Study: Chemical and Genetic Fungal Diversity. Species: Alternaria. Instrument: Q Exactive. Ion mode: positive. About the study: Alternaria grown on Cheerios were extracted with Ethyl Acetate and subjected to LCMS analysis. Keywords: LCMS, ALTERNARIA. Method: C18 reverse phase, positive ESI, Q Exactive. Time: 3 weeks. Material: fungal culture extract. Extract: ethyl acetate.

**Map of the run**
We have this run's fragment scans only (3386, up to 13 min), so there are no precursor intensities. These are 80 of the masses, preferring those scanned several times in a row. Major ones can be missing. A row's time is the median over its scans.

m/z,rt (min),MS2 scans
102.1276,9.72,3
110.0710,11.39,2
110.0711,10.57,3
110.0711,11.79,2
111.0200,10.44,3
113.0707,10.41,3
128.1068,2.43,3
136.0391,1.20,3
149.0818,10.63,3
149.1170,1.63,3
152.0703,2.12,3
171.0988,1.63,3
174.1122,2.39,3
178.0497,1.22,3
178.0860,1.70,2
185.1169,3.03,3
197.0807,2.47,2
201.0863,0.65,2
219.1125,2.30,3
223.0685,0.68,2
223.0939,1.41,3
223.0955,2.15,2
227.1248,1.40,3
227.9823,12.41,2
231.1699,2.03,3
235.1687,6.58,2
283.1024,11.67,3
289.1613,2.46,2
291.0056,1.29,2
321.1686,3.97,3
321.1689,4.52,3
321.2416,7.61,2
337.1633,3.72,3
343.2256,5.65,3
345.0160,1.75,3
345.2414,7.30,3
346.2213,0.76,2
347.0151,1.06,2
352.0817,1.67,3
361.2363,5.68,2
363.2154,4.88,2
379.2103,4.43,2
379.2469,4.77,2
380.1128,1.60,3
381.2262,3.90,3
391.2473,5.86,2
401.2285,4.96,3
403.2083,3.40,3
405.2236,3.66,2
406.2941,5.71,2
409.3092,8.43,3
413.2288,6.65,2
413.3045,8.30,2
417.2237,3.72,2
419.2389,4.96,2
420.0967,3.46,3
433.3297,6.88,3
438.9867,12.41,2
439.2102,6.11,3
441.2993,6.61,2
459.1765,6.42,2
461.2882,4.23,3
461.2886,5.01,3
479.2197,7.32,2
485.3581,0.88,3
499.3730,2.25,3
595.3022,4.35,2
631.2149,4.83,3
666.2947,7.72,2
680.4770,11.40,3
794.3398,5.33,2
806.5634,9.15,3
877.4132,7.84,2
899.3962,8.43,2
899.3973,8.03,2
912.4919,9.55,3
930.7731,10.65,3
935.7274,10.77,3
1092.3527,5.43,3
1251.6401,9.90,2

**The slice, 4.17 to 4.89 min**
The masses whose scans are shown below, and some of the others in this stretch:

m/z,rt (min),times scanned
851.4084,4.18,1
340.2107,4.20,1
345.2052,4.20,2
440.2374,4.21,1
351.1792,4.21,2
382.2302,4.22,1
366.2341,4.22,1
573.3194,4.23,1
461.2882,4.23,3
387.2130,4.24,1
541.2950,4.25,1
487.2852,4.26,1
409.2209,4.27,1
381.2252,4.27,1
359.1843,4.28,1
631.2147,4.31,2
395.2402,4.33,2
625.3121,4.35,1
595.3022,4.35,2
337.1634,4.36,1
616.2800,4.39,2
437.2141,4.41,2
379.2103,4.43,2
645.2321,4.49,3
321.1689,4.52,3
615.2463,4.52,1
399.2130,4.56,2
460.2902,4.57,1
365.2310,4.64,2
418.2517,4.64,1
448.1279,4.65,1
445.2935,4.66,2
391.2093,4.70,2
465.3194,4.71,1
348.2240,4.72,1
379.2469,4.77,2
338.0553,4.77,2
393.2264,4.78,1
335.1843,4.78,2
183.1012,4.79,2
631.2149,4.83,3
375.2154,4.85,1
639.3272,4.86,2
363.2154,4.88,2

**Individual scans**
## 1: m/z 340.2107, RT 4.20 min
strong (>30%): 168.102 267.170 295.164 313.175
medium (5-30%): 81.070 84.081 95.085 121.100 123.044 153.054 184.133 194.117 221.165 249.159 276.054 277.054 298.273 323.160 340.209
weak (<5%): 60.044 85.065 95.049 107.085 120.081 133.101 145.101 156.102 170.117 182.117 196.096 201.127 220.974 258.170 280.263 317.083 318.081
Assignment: Ion formula C18H30NO5+; adduct and structure open. This scan alone may not settle the call. Much of the strong signal is not assigned to this ion.

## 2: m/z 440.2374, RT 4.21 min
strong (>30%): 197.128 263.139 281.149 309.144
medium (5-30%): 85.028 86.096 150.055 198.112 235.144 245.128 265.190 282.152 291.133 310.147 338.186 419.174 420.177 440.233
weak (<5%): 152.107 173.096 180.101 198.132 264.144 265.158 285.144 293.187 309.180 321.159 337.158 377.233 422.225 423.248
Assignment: Tentative formulas, best first: C21H34N3O7+ 0.77. If right, neutral C21H33N3O7, [M+H]+. Under C21H34N3O7+: assigned product ions: 338.186 C20H24N3O2+, 321.159 C20H21N2O2+, 309.144 C15H21N2O5+, 291.133 C15H19N2O4+, 281.149 C14H21N2O4+, 265.190 C15H25N2O2+, 263.139 C14H19N2O3+, 245.128 C14H17N2O2+, 235.144 C13H19N2O2+, 198.112 C10H16NO3+, 197.128 C10H17N2O2+, 180.101 C10H14NO2+, 150.055 C8H8NO2+, 86.096 C5H12N+, 85.028 C4H5O2+.

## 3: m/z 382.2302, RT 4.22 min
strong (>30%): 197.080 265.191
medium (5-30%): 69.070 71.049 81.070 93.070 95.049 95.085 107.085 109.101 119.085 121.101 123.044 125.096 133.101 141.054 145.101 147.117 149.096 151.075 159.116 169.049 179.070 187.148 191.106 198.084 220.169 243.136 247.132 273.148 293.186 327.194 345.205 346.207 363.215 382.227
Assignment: Best ion formula, uncertain: C21H33O6+. The selected precursor is its M+1 isotope peak. Estimated probability 0.78.

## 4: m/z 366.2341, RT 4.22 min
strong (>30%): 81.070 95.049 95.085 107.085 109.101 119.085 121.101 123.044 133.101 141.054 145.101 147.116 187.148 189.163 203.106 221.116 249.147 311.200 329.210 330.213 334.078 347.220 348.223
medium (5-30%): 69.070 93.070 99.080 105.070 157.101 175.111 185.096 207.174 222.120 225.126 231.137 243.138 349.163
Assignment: C21H33O5+; most likely C21H32O5 as [M+H]+. No structure assigned. The selected precursor is its M+1 isotope peak. Estimated probability 0.80.

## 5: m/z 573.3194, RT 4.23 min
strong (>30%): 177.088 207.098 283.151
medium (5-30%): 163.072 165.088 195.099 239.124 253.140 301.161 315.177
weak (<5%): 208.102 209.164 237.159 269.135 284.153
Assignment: Best ion formula, uncertain: C36H45O6+. This ion alone may not settle the call. Much of the strong signal is not assigned to this ion.

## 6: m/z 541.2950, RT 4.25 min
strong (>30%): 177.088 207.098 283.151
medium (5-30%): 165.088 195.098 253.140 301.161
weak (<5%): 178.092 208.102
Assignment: Best ion formula, uncertain: C26H46NaO10+. This scan alone may not settle the call. Estimated probability 0.66.
Assigned peaks:
  165.088 C8H14NaO2+
  177.088 C9H14NaO2+
  195.098 C9H16NaO3+
  207.098 C10H16NaO3+
  253.140 C12H22NaO4+
  283.151 C13H24NaO5+
  301.161 C13H26NaO6+

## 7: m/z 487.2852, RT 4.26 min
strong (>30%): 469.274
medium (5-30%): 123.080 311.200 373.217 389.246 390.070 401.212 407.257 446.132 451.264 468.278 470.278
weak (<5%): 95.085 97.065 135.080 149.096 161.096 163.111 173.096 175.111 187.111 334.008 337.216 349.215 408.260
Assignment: Mass differences fit H2O to 469.274. By mass alone: 123.080 C8H11O+.

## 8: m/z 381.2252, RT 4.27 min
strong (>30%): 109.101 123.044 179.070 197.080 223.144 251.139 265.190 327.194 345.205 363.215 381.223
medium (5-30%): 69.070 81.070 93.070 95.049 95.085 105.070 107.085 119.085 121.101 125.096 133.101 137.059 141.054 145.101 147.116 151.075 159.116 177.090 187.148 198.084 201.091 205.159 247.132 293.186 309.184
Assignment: C21H33O6+; most likely C21H32O6 as [M+H]+. No structure assigned. Estimated probability 0.81.
Assigned peaks:
  69.070 C5H9+
  81.070 C6H9+
  93.070 C7H9+
  95.049 C6H7O+
  95.085 C7H11+
  105.070 C8H9+
  107.085 C8H11+
  109.101 C8H13+
  119.085 C9H11+
  121.101 C9H13+
  123.044 C7H7O2+
  125.096 C8H13O+
  133.101 C10H13+
  137.059 C8H9O2+
  141.054 C7H9O3+
  145.101 C11H13+
  147.116 C11H15+
  151.075 C9H11O2+
  159.116 C12H15+
  177.090 C11H13O2+
  179.070 C10H11O3+
  187.148 C14H19+
  197.080 C10H13O4+
  201.091 C13H13O2+
  205.159 C14H21O+
  247.132 C15H19O3+
  309.184 C21H25O2+
  327.194 C21H27O3+ (3 H2O lost)
  345.205 C21H29O4+ (2 H2O lost)
  363.215 C21H31O5+ (H2O lost)
  381.223 precursor

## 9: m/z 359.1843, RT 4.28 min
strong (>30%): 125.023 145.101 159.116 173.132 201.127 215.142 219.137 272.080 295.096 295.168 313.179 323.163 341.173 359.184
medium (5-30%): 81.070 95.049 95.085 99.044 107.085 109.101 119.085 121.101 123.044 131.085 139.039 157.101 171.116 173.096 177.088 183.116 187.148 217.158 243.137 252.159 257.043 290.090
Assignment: Ion formula C21H27O5+; adduct and structure open. Estimated probability 1.00.
Assigned peaks:
  81.070 C6H9+
  95.049 C6H7O+
  95.085 C7H11+
  99.044 C5H7O2+
  107.085 C8H11+
  109.101 C8H13+
  119.085 C9H11+
  121.101 C9H13+
  123.044 C7H7O2+
  125.023 C6H5O3+
  131.085 C10H11+
  139.039 C7H7O3+
  145.101 C11H13+
  157.101 C12H13+
  159.116 C12H15+
  171.116 C13H15+
  173.096 C12H13O+
  173.132 C13H17+
  183.116 C14H15+
  187.148 C14H19+
  201.127 C14H17O+
  215.142 C15H19O+
  217.158 C15H21O+
  219.137 C14H19O2+
  243.137 C16H19O2+
  295.168 C20H23O2+ (CH2O2 + H2O lost)
  313.179 C20H25O3+ (CH2O2 lost)
  323.163 C21H23O3+ (2 H2O lost)
  341.173 C21H25O4+ (H2O lost)
  359.184 precursor

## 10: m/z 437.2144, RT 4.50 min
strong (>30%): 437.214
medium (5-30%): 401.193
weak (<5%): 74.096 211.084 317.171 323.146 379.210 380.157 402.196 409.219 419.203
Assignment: Likely Tentoxin, CC(C)CC1NC(=O)C(C)N(C)C(=O)CNC(=O)C(=Cc2ccccc2)N(C)C1=O or a close isomer (C22H30N4O4, [M+Na]+). This scan alone may not settle the call. Estimated probability 0.75.
Assigned peaks:
  74.096 C4H12N+
  211.084 C11H12N2NaO+
  317.171 C17H26NaO4+
  323.146 C16H20N4NaO2+
  379.210 C20H28N4NaO2+ (C2H2O2 lost)
  380.157 C19H23N3NaO4+ (C3H7N lost)
  409.219 C21H30N4NaO3+ (CO lost)
  419.203 C22H28N4NaO3+ (H2O lost)
  437.214 precursor

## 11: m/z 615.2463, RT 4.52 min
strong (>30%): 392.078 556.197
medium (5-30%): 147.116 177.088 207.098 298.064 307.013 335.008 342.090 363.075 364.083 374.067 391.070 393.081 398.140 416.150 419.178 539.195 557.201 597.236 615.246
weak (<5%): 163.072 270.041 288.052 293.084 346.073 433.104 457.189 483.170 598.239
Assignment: Formula C36H33F3N2O4 ([M+H]+), rings plus double bonds: 20. No structure assigned.
Assigned peaks:
  147.116 C11H15+
  177.088 C9H12F3+
  398.140 C28H18N2O+•
  416.150 C28H20N2O2+•
  483.170 C29H24FN2O4+
  539.195 C33H26F3N2O2+ (C3H8O2 lost)
  556.197 C33H27F3N2O3+•
  597.236 C36H32F3N2O3+ (H2O lost)
  615.246 precursor

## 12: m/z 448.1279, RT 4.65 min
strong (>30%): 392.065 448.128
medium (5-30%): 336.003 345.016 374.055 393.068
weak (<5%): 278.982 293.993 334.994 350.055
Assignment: Likely metal adduct ion. Estimated probability 0.50.

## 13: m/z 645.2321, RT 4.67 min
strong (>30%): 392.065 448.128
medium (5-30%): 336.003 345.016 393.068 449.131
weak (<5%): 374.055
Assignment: Best ion formula, uncertain: C33H39O13+. The selected precursor is its M+2 isotope peak.

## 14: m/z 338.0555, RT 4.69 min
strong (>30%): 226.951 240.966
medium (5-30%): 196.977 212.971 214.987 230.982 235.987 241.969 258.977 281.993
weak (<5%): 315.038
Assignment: Likely inorganic or metal-containing ion. Estimated probability 0.80.

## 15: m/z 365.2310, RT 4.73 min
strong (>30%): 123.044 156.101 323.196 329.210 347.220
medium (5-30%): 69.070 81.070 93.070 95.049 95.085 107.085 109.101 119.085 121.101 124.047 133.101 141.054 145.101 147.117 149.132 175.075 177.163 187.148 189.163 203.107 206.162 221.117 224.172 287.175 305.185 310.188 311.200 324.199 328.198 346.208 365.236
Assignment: C21H33O5+; most likely C21H32O5 as [M+H]+. No structure assigned. Estimated probability 0.89.
Assigned peaks:
  69.070 C5H9+
  81.070 C6H9+
  93.070 C7H9+
  95.049 C6H7O+
  95.085 C7H11+
  107.085 C8H11+
  109.101 C8H13+
  119.085 C9H11+
  121.101 C9H13+
  123.044 C7H7O2+
  133.101 C10H13+
  141.054 C7H9O3+
  145.101 C11H13+
  147.117 C11H15+
  149.132 C11H17+
  175.075 C11H11O2+
  177.163 C13H21+
  187.148 C14H19+
  189.163 C14H21+
  203.107 C13H15O2+
  221.117 C13H17O3+
  311.200 C21H27O2+ (3 H2O lost)
  329.210 C21H29O3+ (2 H2O lost)
  347.220 C21H31O4+ (H2O lost)

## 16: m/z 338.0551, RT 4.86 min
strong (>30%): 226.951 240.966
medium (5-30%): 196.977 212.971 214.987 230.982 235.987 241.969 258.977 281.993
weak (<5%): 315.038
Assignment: Likely inorganic or metal-containing ion. Estimated probability 0.80.

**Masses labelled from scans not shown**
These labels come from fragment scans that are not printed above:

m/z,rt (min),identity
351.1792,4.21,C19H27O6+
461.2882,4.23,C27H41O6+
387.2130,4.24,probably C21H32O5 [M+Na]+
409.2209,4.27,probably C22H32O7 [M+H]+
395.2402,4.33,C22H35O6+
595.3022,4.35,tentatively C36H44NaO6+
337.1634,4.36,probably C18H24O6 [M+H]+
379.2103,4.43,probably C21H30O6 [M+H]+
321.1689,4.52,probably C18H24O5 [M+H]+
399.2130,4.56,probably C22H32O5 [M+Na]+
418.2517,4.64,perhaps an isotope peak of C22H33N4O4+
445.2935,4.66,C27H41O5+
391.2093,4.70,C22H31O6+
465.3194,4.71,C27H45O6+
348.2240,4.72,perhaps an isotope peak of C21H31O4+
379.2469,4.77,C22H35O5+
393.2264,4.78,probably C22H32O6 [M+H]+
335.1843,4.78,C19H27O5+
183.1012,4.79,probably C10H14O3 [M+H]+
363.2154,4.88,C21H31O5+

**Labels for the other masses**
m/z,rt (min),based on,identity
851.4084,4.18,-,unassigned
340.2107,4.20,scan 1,probably C18H30NO5+ (the spectrum may be mixed)
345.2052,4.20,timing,probably [M+H-2H2O]+ of the molecule that gives 381.2252 (C21H32O6)
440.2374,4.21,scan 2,unassigned
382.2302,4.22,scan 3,perhaps an isotope peak of C21H33O6+
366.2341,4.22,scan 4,perhaps an isotope peak of C21H33O5+
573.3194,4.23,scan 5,tentatively C36H45O6+ (the spectrum may be mixed)
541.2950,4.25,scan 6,tentatively C26H46NaO10+
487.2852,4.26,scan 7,unassigned
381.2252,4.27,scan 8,probably C21H32O6 [M+H]+
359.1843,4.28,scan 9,C21H27O5+
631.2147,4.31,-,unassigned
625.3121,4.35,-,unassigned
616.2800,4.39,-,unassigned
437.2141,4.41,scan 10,"likely Tentoxin or an isomer, C22H30N4O4 [M+Na]+"
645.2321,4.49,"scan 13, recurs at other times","perhaps an isotope peak of C33H39O13+ (perhaps background, or a peak's tail)"
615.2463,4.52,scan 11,probably C36H33F3N2O4 [M+H]+
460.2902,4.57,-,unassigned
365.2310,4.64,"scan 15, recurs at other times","probably C21H32O5 [M+H]+ (perhaps background, or a peak's tail)"
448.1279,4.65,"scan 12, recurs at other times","probably a metal adduct ion (perhaps background, or a peak's tail)"
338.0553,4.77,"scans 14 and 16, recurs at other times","probably an inorganic or metal-containing ion (perhaps background, or a peak's tail)"
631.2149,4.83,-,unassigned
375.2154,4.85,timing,probably [M+H-H2O]+ of the molecule that gives 393.2264 (C22H32O6)
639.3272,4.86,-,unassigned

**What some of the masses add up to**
- At 4.27 min, 2 masses probably come from one molecule, C21H32O6: 381.2252 [M+H]+ and 345.2052 [M+H-2H2O]+.
- At 4.78 min, 2 masses probably come from one molecule, C22H32O6: 393.2264 [M+H]+ and 375.2154 [M+H-H2O]+.